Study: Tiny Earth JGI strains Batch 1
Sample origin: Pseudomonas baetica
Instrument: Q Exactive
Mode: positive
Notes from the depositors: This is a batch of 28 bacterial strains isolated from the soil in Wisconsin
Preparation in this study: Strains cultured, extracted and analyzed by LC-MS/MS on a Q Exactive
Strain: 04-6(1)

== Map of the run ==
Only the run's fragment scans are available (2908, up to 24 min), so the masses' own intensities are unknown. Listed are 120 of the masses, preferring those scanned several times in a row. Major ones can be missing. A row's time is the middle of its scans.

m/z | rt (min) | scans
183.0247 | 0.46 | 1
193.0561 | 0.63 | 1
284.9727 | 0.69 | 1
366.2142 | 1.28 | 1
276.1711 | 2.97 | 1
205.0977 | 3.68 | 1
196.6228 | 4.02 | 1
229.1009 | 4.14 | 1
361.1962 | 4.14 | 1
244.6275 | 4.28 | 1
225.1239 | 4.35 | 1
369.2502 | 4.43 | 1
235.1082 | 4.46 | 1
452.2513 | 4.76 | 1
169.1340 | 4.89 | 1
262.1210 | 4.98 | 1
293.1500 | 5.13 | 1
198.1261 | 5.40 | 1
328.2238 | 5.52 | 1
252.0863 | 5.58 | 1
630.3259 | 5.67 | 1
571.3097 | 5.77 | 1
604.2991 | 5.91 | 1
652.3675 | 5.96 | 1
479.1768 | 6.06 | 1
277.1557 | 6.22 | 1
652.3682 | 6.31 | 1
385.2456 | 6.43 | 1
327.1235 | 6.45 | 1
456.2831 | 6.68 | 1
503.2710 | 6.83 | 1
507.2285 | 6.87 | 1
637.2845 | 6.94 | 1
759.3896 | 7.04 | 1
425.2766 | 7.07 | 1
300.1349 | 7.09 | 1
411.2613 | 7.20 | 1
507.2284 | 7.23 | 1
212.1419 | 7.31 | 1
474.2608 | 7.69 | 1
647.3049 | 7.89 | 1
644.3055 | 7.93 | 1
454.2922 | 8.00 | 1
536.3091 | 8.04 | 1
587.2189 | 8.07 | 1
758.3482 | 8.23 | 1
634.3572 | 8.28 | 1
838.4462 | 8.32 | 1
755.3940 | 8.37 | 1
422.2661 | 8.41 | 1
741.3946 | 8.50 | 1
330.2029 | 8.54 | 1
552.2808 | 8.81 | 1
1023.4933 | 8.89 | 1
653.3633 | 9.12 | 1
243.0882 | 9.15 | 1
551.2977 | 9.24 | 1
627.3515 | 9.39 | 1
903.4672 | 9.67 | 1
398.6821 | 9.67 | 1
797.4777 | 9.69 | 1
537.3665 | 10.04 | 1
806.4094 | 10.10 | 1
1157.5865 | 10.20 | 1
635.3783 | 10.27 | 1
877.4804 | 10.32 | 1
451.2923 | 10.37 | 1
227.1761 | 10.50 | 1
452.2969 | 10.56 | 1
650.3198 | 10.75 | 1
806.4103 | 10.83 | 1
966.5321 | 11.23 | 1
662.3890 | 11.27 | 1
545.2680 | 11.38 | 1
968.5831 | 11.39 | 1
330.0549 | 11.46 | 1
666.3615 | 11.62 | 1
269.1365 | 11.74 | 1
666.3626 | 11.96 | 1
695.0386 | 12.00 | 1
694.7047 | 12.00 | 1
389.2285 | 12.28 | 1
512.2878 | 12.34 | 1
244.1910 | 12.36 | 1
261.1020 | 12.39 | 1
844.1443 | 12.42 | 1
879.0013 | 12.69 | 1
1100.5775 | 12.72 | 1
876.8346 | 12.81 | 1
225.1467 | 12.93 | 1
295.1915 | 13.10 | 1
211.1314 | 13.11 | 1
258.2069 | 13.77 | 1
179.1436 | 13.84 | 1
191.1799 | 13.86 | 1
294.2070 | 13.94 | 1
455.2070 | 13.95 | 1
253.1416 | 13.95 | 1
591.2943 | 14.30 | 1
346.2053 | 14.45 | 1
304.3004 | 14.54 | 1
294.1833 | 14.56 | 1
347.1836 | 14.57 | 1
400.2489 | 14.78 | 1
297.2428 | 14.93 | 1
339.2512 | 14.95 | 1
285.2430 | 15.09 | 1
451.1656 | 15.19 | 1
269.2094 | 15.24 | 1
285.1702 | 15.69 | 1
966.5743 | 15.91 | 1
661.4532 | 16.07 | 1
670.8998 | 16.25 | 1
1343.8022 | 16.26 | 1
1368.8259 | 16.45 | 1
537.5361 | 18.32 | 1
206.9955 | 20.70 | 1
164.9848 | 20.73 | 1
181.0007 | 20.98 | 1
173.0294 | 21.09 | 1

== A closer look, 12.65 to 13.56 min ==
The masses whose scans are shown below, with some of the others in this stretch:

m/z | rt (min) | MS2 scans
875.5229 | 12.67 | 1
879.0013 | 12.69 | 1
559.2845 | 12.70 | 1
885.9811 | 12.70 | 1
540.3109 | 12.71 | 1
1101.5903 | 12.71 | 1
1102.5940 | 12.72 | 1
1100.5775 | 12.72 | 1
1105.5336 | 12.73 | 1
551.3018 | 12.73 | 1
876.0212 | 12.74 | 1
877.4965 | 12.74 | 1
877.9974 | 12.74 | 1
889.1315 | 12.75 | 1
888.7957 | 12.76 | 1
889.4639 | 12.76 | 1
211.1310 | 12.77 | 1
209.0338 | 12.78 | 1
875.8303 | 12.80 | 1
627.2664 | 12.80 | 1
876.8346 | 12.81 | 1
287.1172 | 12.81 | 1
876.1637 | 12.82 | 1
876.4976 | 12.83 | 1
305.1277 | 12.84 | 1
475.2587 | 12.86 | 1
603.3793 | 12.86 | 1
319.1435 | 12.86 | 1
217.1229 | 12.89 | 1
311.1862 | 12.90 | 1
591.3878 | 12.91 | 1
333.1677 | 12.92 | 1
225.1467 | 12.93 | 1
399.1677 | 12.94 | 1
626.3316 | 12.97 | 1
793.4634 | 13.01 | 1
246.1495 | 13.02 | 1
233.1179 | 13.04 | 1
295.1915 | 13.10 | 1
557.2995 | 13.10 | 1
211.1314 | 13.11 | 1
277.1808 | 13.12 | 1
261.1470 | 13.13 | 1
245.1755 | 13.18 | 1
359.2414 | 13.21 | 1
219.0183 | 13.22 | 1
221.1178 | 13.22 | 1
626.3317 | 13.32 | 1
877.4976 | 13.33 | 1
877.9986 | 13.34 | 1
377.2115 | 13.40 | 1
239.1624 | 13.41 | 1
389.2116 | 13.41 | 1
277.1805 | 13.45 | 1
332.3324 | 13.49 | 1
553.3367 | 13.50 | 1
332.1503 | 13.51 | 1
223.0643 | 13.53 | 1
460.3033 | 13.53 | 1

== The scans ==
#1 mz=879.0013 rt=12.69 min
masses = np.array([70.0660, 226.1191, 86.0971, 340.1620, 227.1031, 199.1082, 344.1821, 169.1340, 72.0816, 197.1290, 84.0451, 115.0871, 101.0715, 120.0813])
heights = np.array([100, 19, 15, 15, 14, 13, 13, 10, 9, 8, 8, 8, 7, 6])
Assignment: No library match. No confident formula. Small ions: 169.1340 C9H17N2O+, 120.0813 C8H10N+, 115.0871 C5H11N2O+, 101.0715 C4H9N2O+, 86.0971 C5H12N+, 84.0451 C4H6NO+. Often a marker: 86.0971 (leucine or isoleucine immonium); isomers are possible.

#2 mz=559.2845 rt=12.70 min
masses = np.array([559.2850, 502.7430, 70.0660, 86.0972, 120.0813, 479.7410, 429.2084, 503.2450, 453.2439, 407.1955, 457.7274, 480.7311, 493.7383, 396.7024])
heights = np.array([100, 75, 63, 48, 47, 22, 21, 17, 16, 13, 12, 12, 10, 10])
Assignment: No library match. No confident formula. Small ions: 120.0813 C8H10N+, 86.0972 C5H12N+. Often a marker: 120.0813 (phenylalanine immonium), 86.0972 (leucine or isoleucine immonium); isomers are possible.

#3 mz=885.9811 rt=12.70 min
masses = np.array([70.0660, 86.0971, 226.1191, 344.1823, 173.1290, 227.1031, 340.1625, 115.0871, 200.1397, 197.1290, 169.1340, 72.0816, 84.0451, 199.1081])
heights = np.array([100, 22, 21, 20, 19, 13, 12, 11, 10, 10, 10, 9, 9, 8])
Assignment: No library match. No confident formula. Small ions: 173.1290 C8H17N2O2+, 169.1340 C9H17N2O+, 115.0871 C5H11N2O+, 86.0971 C5H12N+, 84.0451 C4H6NO+. Often a marker: 86.0971 (leucine or isoleucine immonium); isomers are possible.

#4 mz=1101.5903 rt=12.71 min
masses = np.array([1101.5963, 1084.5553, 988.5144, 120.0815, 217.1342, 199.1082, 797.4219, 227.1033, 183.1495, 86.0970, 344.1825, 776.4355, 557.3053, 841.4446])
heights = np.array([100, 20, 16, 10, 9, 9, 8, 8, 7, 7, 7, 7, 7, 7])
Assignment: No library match. No confident formula. Small ions: 120.0815 C8H10N+, 86.0970 C5H12N+. Often a marker: 120.0815 (phenylalanine immonium), 86.0970 (leucine or isoleucine immonium); isomers are possible.

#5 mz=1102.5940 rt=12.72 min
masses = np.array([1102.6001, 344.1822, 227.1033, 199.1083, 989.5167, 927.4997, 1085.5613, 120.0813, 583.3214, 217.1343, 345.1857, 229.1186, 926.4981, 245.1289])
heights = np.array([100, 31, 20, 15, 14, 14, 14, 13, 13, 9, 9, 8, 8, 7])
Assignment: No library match. No confident formula. Small ions: 120.0813 C8H10N+. Often a marker: 120.0813 (phenylalanine immonium); isomers are possible.

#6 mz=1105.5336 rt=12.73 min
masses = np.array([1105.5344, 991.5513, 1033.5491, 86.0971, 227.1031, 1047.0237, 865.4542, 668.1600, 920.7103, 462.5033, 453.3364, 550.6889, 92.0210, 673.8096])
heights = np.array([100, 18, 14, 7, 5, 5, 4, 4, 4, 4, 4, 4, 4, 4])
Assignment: The ion is C55H74N10NaO13+. This ion alone may not settle the call. (p = 0.93).
Peak assignments:
- 1105.5344: C55H74N10NaO13+ (precursor)
- 1033.5491: C53H74N10NaO10+ loss of C2O3
- 991.5513: C52H74N9NaO9+•
- 86.0971: C5H12N+

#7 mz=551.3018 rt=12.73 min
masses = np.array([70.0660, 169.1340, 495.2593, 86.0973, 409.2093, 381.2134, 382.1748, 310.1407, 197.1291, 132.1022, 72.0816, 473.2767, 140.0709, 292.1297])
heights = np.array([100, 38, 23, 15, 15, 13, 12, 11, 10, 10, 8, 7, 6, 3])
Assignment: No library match. No confident formula. Small ions: 169.1340 C9H17N2O+, 140.0709 C7H10NO2+, 132.1022 C6H14NO2+.

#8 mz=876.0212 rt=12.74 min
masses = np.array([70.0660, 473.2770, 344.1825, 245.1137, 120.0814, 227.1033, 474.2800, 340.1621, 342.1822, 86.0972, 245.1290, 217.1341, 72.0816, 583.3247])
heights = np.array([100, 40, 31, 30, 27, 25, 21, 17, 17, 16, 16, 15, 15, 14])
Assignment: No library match. No confident formula. Small ions: 120.0814 C8H10N+, 86.0972 C5H12N+. Often a marker: 120.0814 (phenylalanine immonium), 86.0972 (leucine or isoleucine immonium); isomers are possible.

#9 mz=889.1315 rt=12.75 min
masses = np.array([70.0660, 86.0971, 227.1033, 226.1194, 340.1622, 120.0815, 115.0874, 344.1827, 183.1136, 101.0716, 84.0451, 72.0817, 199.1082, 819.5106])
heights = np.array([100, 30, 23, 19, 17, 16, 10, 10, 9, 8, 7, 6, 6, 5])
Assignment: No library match. No confident formula. Small ions: 120.0815 C8H10N+, 115.0874 C5H11N2O+, 101.0716 C4H9N2O+, 86.0971 C5H12N+, 84.0451 C4H6NO+. Often a marker: 120.0815 (phenylalanine immonium), 86.0971 (leucine or isoleucine immonium); isomers are possible.

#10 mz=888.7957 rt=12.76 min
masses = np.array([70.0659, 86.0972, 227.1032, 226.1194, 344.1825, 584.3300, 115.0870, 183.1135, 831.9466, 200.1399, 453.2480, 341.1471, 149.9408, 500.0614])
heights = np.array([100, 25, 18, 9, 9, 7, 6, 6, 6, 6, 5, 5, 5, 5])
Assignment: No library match. No confident formula. Small ions: 115.0870 C5H11N2O+, 86.0972 C5H12N+. Often a marker: 86.0972 (leucine or isoleucine immonium); isomers are possible.

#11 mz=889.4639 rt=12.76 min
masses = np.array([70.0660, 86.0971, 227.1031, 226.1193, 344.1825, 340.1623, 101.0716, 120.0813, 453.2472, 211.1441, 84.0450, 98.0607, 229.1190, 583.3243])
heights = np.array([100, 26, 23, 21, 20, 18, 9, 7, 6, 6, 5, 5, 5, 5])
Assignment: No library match. No confident formula. Small ions: 120.0813 C8H10N+, 101.0716 C4H9N2O+, 98.0607 C5H8NO+, 86.0971 C5H12N+, 84.0450 C4H6NO+. Often a marker: 86.0971 (leucine or isoleucine immonium); isomers are possible.

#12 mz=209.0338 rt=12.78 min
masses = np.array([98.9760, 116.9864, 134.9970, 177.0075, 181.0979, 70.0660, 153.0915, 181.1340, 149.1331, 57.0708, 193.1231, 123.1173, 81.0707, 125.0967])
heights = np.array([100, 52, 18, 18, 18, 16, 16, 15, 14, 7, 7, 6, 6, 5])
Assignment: Likely calcium adduct ion: CaC6H12NO3Na+. (p = 0.71)

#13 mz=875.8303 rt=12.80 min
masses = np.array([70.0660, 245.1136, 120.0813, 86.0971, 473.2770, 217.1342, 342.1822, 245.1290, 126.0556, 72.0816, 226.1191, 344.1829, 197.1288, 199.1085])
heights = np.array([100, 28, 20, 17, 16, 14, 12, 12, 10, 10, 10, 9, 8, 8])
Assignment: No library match. No confident formula. Small ions: 126.0556 C6H8NO2+, 120.0813 C8H10N+, 86.0971 C5H12N+. Often a marker: 120.0813 (phenylalanine immonium), 86.0971 (leucine or isoleucine immonium); isomers are possible.

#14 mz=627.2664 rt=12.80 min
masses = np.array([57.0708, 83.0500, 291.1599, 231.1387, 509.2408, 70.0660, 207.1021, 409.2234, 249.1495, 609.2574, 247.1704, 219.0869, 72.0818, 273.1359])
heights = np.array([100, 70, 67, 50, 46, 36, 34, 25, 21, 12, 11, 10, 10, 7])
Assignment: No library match. No confident formula. Mass differences fit H2O to 609.2574.

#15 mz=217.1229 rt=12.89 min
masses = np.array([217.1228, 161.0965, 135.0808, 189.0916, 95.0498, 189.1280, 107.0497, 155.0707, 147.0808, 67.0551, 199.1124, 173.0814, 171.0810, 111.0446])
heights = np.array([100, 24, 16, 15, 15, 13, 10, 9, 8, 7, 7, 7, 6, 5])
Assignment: The ion is C14H17O2+. May be an in-source fragment. (p = 0.99).
Peak assignments:
- 217.1228: C14H17O2+ (precursor)
- 199.1124: C14H15O+ loss of H2O
- 189.1280: C13H17O+ loss of CO
- 189.0916: C12H13O2+ loss of C2H4
- 171.0810: C12H11O+ loss of C2H6O
- 161.0965: C11H13O+ loss of C3H4O
- 147.0808: C10H11O+ loss of C4H6O
- 135.0808: C9H11O+ loss of C5H6O
- 111.0446: C6H7O2+ loss of C8H10
- 107.0497: C7H7O+ loss of C7H10O
- 95.0498: C6H7O+ loss of C8H10O
- 67.0551: C5H7+ loss of C9H10O2

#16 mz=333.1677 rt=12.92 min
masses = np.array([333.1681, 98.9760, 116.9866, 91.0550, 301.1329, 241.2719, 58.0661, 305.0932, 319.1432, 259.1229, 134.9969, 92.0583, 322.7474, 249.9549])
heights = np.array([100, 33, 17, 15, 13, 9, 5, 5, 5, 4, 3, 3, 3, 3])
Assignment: Ion formula probably C17H26NaO5+. This ion alone may not settle the call.

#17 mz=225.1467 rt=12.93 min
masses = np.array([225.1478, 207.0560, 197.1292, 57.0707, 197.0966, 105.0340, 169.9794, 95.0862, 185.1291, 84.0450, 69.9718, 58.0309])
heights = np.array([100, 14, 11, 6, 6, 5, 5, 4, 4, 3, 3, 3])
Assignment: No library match. No confident formula.

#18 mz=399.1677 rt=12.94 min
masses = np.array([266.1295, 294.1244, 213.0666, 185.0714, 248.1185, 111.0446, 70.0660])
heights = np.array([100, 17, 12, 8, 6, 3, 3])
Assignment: Ion C20H23N4O5+, likely [M+H]+ of C20H22N4O5; structure open. (p = 0.99).
Structure candidates for C20H22N4O5 [M+H]+, most likely first:
- CC(C)C(NC(=O)c1cc2c(cn1)[nH]c1ccccc12)C(=O)NC(CO)C(=O)O (in silico) (21%)
- not listed (79%)
Peak assignments:
- 294.1244: C17H16N3O2+ loss of C3H7NO3
- 266.1295: C16H16N3O+ loss of C4H7NO4
- 248.1185: C16H14N3+ loss of C4H9NO5
- 213.0666: C12H9N2O2+ loss of C8H14N2O3
- 185.0714: C11H9N2O+

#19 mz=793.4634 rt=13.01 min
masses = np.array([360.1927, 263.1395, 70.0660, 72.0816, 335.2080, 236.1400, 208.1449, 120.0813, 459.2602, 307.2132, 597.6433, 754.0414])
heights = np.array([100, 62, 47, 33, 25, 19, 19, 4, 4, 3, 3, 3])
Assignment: Ion formula probably C41H61N8O8+. (p = 0.60).
Peak assignments:
- 360.1927: C19H26N3O4+
- 263.1395: C14H19N2O3+
- 236.1400: C12H18N3O2+
- 208.1449: C11H18N3O+
- 72.0816: C4H10N+
- 70.0660: C4H8N+

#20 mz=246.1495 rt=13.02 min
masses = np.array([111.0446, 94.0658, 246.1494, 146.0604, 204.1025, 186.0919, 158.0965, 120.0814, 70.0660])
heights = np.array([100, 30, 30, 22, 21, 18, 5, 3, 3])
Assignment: Ion C15H20NO2+, likely [M+H]+ of C15H19NO2; structure open. (p = 0.82).
Peak assignments:
- 246.1494: C15H20NO2+ (precursor)
- 204.1025: C12H14NO2+ loss of C3H6
- 186.0919: C12H12NO+ loss of C3H8O
- 158.0965: C11H12N+ loss of C4H8O2
- 146.0604: C9H8NO+ loss of C6H12O
- 111.0446: C6H7O2+ loss of C9H13N
- 94.0658: C6H8N+ loss of C9H12O2

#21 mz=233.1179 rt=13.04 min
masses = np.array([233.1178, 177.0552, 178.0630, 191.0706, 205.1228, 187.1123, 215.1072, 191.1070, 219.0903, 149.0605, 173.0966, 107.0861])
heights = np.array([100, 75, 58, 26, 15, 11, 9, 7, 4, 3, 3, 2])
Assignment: The ion is C14H17O3+. (p = 1.00).
Peak assignments:
- 233.1178: C14H17O3+ (precursor)
- 215.1072: C14H15O2+ loss of H2O
- 205.1228: C13H17O2+ loss of CO
- 191.1070: C12H15O2+ loss of C2H2O
- 191.0706: C11H11O3+ loss of C3H6
- 187.1123: C13H15O+ loss of CH2O2
- 178.0630: C10H10O3+•
- 177.0552: C10H9O3+ loss of C4H8

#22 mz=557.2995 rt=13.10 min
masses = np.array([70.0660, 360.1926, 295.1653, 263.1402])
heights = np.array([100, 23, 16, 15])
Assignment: Ion C29H41N4O7+, likely [M+H]+ of C29H40N4O7; structure open. (p = 0.98). Class: Polypeptides.
Peak assignments:
- 360.1926: C19H26N3O4+ loss of C10H15NO3
- 295.1653: C15H23N2O4+
- 263.1402: C14H19N2O3+
- 70.0660: C4H8N+

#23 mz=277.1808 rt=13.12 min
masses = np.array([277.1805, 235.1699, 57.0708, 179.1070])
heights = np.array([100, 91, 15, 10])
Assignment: The ion is C17H25O3+. (p = 0.99).
Peak assignments:
- 277.1805: C17H25O3+ (precursor)
- 235.1699: C15H23O2+ loss of C2H2O
- 179.1070: C11H15O2+ loss of C6H10O
- 57.0708: C4H9+

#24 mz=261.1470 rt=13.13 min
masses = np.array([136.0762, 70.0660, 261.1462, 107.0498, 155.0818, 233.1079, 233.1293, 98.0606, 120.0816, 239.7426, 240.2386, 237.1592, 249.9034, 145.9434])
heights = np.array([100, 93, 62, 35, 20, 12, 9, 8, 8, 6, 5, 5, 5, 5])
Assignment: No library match. No confident formula. Small ions: 107.0498 C7H7O+, 98.0606 C5H8NO+.

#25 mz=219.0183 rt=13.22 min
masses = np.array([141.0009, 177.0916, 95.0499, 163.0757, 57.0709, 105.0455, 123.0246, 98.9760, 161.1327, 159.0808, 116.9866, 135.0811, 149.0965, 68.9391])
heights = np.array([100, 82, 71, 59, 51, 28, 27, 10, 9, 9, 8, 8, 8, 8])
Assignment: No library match. No confident formula. Small ions: 105.0455 C6H5N2+.

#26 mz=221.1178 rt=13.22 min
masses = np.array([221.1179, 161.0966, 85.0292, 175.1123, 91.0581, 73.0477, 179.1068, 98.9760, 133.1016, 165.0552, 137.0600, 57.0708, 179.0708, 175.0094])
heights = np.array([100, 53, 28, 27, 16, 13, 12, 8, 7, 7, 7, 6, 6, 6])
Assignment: The ion is C13H17O3+. (p = 1.00).
Peak assignments:
- 221.1179: C13H17O3+ (precursor)
- 179.1068: C11H15O2+ loss of C2H2O
- 179.0708: C10H11O3+ loss of C3H6
- 175.1123: C12H15O+ loss of CH2O2
- 165.0552: C9H9O3+ loss of C4H8
- 161.0966: C11H13O+ loss of C2H4O2
- 137.0600: C8H9O2+ loss of C5H8O
- 133.1016: C10H13+ loss of C3H4O3
- 85.0292: C4H5O2+ loss of C9H12O
- 57.0708: C4H9+ loss of C9H8O3

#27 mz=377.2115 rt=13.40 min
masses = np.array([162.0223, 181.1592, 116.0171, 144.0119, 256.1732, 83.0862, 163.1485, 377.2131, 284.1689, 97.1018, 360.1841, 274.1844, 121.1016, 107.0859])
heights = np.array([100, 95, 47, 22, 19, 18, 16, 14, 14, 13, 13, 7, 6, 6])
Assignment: Ion C17H33N2O5S+, likely [M+H]+ of C17H32N2O5S; structure open. (p = 0.94). Class: Carboxylic acids and derivatives.
Structure candidates for C17H32N2O5S [M+H]+, most likely first:
- CCCCCCCCCC(O)CC(=O)NC(CS)C(=O)NCC(=O)O (in silico) (10%)
- not listed (90%)
Peak assignments:
- 377.2131: C17H33N2O5S+ (precursor)
- 360.1841: C17H30NO5S+ loss of NH3
- 284.1689: C15H26NO2S+ loss of C2H7NO3
- 274.1844: C14H28NO2S+ loss of C3H5NO3
- 256.1732: C14H26NOS+ loss of C3H7NO4
- 181.1592: C12H21O+ loss of C5H12N2O4S
- 163.1485: C12H19+
- 162.0223: C5H8NO3S+
- 144.0119: C5H6NO2S+
- 121.1016: C9H13+
- 116.0171: C4H6NOS+
- 107.0859: C8H11+
- 97.1018: C7H13+
- 83.0862: C6H11+

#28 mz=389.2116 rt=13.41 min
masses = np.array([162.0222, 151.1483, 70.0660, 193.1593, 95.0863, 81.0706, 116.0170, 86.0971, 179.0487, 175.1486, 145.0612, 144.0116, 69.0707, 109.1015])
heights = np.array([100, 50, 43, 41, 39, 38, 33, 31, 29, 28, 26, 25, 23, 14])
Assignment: Ion C18H33N2O5S+, likely [M+H]+ of C18H32N2O5S; structure open. (p = 0.80).
Peak assignments:
- 193.1593: C13H21O+ loss of C5H12N2O4S
- 179.0487: C5H11N2O3S+
- 175.1486: C13H19+
- 162.0222: C5H8NO3S+
- 151.1483: C11H19+
- 145.0612: C5H9N2O3+
- 144.0116: C5H6NO2S+
- 116.0170: C4H6NOS+
- 109.1015: C8H13+
- 95.0863: C7H11+
- 86.0971: C5H12N+
- 81.0706: C6H9+
- 70.0660: C4H8N+
- 69.0707: C5H9+

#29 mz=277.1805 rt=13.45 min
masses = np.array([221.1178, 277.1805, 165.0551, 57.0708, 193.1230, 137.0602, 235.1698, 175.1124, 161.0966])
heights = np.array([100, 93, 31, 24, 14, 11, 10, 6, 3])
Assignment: The ion is C17H25O3+. (p = 0.98).
Peak assignments:
- 277.1805: C17H25O3+ (precursor)
- 235.1698: C15H23O2+ loss of C2H2O
- 221.1178: C13H17O3+ loss of C4H8
- 193.1230: C12H17O2+ loss of C5H8O
- 175.1124: C12H15O+ loss of C5H10O2
- 165.0551: C9H9O3+ loss of C8H16
- 137.0602: C8H9O2+ loss of C9H16O
- 57.0708: C4H9+

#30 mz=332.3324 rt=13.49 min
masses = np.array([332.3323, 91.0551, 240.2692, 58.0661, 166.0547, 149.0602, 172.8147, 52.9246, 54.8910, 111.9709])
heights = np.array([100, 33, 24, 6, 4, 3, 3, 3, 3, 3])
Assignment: Benzyl-dimethyl-tetradecylammonium, CCCCCCCCCCCCCC[N+](C)(C)Cc1ccccc1 or a close isomer (C23H42N, [M]+). (p = 0.93).
Peak assignments:
- 332.3323: C23H42N+ (precursor)
- 240.2692: C16H34N+ loss of C7H8
- 91.0551: C7H7+
- 58.0661: C3H8N+

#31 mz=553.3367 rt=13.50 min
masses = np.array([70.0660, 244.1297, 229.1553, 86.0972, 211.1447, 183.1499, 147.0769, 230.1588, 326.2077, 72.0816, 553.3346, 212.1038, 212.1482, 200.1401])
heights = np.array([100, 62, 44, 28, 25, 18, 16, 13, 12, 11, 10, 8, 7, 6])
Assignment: Ion C26H45N6O7+, likely [M+H]+ of C26H44N6O7; structure open. (p = 0.92).
Peak assignments:
- 553.3346: C26H45N6O7+ (precursor)
- 326.2077: C16H28N3O4+
- 244.1297: C10H18N3O4+
- 229.1553: C11H21N2O3+
- 212.1038: C9H14N3O3+
- 211.1447: C11H19N2O2+
- 200.1401: C9H18N3O2+
- 183.1499: C10H19N2O+
- 147.0769: C5H11N2O3+
- 86.0972: C5H12N+
- 72.0816: C4H10N+
- 70.0660: C4H8N+

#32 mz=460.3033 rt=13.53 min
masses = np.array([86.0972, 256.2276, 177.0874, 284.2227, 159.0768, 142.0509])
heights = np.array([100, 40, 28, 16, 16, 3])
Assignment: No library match. Formula candidates: C22H42N3O7+ 0.13. Small ions: 159.0768 C6H11N2O3+, 86.0972 C5H12N+. Often a marker: 86.0972 (leucine or isoleucine immonium); isomers are possible.

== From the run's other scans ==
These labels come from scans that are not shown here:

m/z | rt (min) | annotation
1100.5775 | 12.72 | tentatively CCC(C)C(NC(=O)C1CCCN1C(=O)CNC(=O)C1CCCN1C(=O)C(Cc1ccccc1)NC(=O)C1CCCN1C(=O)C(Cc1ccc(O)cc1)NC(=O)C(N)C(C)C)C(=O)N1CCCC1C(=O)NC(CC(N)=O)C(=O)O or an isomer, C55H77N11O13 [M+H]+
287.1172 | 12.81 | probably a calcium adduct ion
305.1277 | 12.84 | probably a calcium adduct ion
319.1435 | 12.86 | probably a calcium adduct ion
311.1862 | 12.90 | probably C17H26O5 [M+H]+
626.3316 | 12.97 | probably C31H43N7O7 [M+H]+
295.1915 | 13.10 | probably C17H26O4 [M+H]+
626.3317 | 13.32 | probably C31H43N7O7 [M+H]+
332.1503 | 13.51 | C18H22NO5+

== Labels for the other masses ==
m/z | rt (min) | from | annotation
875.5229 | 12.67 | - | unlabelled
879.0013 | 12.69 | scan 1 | unlabelled
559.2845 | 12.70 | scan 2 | unlabelled
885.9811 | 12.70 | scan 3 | unlabelled
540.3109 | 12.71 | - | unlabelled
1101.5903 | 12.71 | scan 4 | unlabelled
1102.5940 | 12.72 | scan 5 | unlabelled
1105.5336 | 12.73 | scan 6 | probably C55H74N10NaO13+
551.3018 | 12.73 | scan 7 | unlabelled
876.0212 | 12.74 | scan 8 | unlabelled
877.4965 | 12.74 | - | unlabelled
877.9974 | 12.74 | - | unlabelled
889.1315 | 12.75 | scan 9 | unlabelled
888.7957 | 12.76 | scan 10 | unlabelled
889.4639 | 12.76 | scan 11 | unlabelled
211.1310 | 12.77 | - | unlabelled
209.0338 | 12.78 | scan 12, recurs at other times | probably a calcium adduct ion (perhaps background, or a peak's tail)
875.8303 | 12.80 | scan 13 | unlabelled
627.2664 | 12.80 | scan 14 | unlabelled
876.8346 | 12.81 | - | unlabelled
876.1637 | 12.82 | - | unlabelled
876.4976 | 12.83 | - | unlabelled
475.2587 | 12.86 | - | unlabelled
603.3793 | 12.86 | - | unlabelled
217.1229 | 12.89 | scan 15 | C14H17O2+
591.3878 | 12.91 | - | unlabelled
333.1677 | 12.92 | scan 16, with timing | probably [M+Na]+ of the molecule that gives 311.1862 (C17H26O5)
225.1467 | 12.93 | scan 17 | unlabelled
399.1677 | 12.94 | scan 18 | probably C20H22N4O5 [M+H]+
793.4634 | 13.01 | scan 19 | tentatively C41H61N8O8+
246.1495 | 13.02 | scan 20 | probably C15H19NO2 [M+H]+
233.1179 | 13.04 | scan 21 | C14H17O3+
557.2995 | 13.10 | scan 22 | probably C29H40N4O7 [M+H]+
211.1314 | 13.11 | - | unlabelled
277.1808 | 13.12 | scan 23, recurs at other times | C17H25O3+ (perhaps background, or a peak's tail)
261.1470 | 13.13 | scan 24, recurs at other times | unlabelled (perhaps background, or a peak's tail)
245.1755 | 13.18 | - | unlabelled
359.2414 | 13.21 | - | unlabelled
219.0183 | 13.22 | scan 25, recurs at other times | unlabelled (perhaps background, or a peak's tail)
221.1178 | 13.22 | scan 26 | C13H17O3+
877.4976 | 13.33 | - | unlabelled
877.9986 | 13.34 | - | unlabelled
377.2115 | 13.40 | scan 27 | probably C17H32N2O5S [M+H]+
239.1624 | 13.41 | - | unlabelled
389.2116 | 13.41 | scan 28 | probably C18H32N2O5S [M+H]+
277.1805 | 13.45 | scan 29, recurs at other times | C17H25O3+ (perhaps background, or a peak's tail)
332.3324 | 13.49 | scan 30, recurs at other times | Benzyl-dimethyl-tetradecylammonium or an isomer, C23H42N [M]+, usually a lab contaminant (perhaps background, or a peak's tail)
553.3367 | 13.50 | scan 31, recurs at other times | probably C26H44N6O7 [M+H]+ (perhaps background, or a peak's tail)
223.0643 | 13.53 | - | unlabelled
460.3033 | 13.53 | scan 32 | unlabelled

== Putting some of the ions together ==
- At 12.90 min, 2 masses probably come from one molecule, C17H26O5: 311.1862 [M+H]+ and 333.1677 [M+Na]+.